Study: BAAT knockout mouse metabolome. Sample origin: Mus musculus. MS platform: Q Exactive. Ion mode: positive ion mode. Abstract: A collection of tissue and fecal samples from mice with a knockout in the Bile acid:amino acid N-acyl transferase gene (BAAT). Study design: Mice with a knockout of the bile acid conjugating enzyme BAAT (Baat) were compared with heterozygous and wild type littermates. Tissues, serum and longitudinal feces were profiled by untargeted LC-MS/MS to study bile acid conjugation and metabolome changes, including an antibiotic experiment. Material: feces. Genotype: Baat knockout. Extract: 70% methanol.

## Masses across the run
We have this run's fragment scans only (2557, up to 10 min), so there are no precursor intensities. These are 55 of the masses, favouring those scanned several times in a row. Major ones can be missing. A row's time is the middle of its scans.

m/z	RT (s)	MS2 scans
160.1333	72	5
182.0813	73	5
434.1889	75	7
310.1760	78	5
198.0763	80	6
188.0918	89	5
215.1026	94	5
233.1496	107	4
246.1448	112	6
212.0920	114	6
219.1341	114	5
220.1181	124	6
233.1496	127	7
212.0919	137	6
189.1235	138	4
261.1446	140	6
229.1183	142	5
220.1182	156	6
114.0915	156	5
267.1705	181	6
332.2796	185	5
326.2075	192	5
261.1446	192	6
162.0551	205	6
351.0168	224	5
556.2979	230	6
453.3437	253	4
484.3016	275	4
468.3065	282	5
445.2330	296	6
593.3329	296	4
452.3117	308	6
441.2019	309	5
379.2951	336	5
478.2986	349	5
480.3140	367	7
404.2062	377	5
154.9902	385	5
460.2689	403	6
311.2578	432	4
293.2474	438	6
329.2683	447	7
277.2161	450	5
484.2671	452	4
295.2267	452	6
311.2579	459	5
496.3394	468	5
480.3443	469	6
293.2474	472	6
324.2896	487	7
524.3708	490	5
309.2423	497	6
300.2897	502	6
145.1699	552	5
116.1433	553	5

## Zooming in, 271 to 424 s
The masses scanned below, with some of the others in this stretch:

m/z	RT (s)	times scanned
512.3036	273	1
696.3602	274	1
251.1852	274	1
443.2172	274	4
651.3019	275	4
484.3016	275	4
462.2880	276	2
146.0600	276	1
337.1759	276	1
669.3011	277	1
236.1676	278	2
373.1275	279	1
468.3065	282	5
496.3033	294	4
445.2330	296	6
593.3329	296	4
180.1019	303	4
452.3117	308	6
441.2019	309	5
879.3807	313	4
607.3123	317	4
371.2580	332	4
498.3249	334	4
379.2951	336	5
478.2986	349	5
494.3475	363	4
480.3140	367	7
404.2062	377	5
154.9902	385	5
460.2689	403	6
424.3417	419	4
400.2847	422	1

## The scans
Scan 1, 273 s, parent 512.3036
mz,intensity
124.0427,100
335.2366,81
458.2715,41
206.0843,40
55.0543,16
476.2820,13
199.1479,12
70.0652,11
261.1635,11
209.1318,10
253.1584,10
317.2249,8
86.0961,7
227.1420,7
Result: Ion formula probably C27H46NO6S+. Likely class: Steroids and steroid derivatives.
Fragment ions: 476.2820 C27H42NO4S+; 458.2715 C27H40NO3S+; 335.2366 C24H31O+; 317.2249 C24H29+; 261.1635 C20H21+; 253.1584 C18H21O+; 227.1420 C16H19O+; 209.1318 C16H17+; 206.0843 C8H16NO3S+; 199.1479 C15H19+; 124.0427 C3H10NO2S+; 86.0961 C5H12N+; 70.0652 C4H8N+; 55.0543 C4H7+
Possible structures for C27H45NO6S [M+H]+ (probability): CC(CCC(=O)NCCS(C)(=O)=O)C1CCC2C3C(=O)CC4CC(O)CCC4(C)C3CC(O)C12C (in silico): 0.21; none of these: 0.79

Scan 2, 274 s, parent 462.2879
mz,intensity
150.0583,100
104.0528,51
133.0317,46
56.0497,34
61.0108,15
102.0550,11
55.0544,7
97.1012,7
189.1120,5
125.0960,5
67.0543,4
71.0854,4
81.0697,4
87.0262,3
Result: Ion formula probably C23H44NO6S+.
Fragment ions: 189.1120 C9H17O4+; 150.0583 C5H12NO2S+; 133.0317 C5H9O2S+; 125.0960 C8H13O+; 104.0528 C4H10NS+; 102.0550 C4H8NO2+; 97.1012 C7H13+; 61.0108 C2H5S+; 56.0497 C3H6N+; 55.0544 C4H7+

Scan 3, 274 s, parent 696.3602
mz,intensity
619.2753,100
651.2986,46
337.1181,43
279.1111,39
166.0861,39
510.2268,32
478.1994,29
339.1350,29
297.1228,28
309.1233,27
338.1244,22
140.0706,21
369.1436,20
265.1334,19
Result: Low-mass fragments fit 140.0706 C7H10NO2+.

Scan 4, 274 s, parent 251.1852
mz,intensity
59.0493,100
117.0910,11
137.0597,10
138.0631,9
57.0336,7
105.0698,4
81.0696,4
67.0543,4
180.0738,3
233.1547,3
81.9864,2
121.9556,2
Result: Tentatively Tetrapropylene glycol, CC(O)COC(C)COC(C)COC(C)CO or a related isomer (C12H26O5, [M+H]+). Likely class: Organooxygen compounds.
Fragment ions: 117.0910 C6H13O2+; 105.0698 C8H9+; 81.0696 C6H9+; 59.0493 C3H7O+; 57.0336 C3H5O+
Possible structures for C12H26O5 [M+H]+ (probability): Tetrapropylene glycol, CC(O)COC(C)COC(C)COC(C)CO: 0.32; CC(O)COCC(C)OC(C)COCC(C)O: 0.07; 1-[2-[2-(2-hydroxypropoxy)propoxy]propoxy]propan-2-ol, CC(O)COCC(C)OCC(C)OCC(C)O: 0.06; 3-[3-[3-(3-hydroxypropoxy)propoxy]propoxy]propan-1-ol, OCCCOCCCOCCCOCCCO: 0.04; none of these: 0.51

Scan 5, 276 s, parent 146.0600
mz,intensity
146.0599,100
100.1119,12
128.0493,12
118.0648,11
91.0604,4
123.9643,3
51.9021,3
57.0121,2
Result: Composition C9H8NO+; not identified further.

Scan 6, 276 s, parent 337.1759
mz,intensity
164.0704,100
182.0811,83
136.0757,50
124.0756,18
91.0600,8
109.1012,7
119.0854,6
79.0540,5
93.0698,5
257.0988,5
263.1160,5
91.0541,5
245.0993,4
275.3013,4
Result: Ion formula probably C17H25N2O5+. Another ion of the same compound would help confirm this.
Fragment ions: 182.0811 C9H12NO3+; 164.0704 C9H10NO2+; 136.0757 C8H10NO+; 124.0756 C7H10NO+; 119.0854 C9H11+; 109.1012 C8H13+; 93.0698 C7H9+; 91.0541 C7H7+; 79.0540 C6H7+

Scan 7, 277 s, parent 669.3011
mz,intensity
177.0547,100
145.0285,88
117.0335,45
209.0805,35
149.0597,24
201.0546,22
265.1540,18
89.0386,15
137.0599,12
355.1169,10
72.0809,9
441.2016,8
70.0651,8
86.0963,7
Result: Ion formula probably C35H45N2O11+.
Fragment ions: 441.2016 C24H29N2O6+; 355.1169 C20H19O6+; 265.1540 C14H21N2O3+; 209.0805 C11H13O4+; 201.0546 C12H9O3+; 177.0547 C10H9O3+; 149.0597 C9H9O2+; 145.0285 C9H5O2+; 137.0599 C8H9O2+; 117.0335 C8H5O+; 89.0386 C7H5+; 86.0963 C5H12N+; 72.0809 C4H10N+; 70.0651 C4H8N+

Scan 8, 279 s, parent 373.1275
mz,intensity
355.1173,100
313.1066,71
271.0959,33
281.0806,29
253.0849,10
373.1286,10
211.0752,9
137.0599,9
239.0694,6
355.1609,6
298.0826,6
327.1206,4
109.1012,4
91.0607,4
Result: Ion C20H21O7+, likely [M+H]+ of C20H20O7; structure open.
Fragment ions: 373.1286 C20H21O7+ precursor; 355.1173 C20H19O6+; 313.1066 C18H17O5+; 281.0806 C17H13O4+; 271.0959 C16H15O4+; 253.0849 C16H13O3+; 239.0694 C15H11O3+; 211.0752 C14H11O2+; 137.0599 C8H9O2+; 109.1012 C8H13+

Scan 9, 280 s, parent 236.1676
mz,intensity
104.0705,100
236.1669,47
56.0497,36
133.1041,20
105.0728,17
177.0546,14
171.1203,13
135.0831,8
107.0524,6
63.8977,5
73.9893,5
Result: Candidate ion formulas, none certain: C11H26NO2S+ 0.82. Top candidate: [M+H]+ of C11H25NO2S. Under C11H26NO2S+: assigned product ions: 171.1203 C10H19S+, 135.0831 C6H15OS+, 133.1041 C7H17S+, 107.0524 C4H11OS+, 104.0705 C4H10NO2+, 56.0497 C3H6N+.

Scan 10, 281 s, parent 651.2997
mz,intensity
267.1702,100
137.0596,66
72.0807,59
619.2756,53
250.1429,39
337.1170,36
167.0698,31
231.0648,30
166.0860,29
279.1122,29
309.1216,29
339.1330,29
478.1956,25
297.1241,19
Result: Ion C34H43N4O9+, likely [M+H]+ of C34H42N4O9; structure open. A better scan would help confirm this.
Fragment ions: 619.2756 C33H39N4O8+; 478.1956 C26H28N3O6+; 339.1330 C19H19N2O4+; 337.1170 C19H17N2O4+; 309.1216 C15H19NO6+•; 297.1241 C17H17N2O3+; 279.1122 C17H15N2O2+; 267.1702 C14H23N2O3+; 250.1429 C14H20NO3+; 231.0648 C13H11O4+; 167.0698 C9H11O3+; 166.0860 C9H12NO2+; 137.0596 C8H9O2+; 72.0807 C4H10N+

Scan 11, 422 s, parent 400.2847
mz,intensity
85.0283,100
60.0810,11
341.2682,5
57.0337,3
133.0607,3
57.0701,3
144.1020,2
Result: Ion C25H38NO3+; neutral C25H37NO3, RDBE 8; structure open.
Fragment ions: 85.0283 C4H5O2+; 60.0810 C3H10N+

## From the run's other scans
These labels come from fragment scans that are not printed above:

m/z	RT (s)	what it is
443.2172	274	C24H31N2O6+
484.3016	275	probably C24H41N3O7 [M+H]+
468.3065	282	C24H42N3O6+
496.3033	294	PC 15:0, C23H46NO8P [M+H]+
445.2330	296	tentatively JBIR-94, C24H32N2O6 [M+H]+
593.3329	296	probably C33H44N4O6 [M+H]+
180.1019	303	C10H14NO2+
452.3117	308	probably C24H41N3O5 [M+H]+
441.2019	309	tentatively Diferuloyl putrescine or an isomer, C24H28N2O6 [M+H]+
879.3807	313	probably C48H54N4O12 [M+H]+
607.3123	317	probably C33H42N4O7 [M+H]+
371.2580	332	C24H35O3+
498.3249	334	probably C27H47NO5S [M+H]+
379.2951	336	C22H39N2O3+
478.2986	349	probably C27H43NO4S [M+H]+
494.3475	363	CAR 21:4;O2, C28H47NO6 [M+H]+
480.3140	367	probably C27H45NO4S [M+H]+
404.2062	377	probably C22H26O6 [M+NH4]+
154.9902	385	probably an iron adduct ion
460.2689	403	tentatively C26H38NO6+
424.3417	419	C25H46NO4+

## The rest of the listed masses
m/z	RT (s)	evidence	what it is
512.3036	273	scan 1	tentatively C27H46NO6S+
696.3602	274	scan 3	unassigned
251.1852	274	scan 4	tentatively Tetrapropylene glycol or an isomer, C12H26O5 [M+H]+, usually a lab contaminant
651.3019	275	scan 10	probably C34H42N4O9 [M+H]+
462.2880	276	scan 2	tentatively C23H44NO6S+
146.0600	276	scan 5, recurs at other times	probably C9H8NO+ (perhaps background, or a peak's tail)
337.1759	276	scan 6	tentatively C17H25N2O5+
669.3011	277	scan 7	tentatively C35H45N2O11+
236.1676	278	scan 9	unassigned
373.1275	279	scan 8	probably C20H20O7 [M+H]+
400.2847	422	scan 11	C25H38NO3+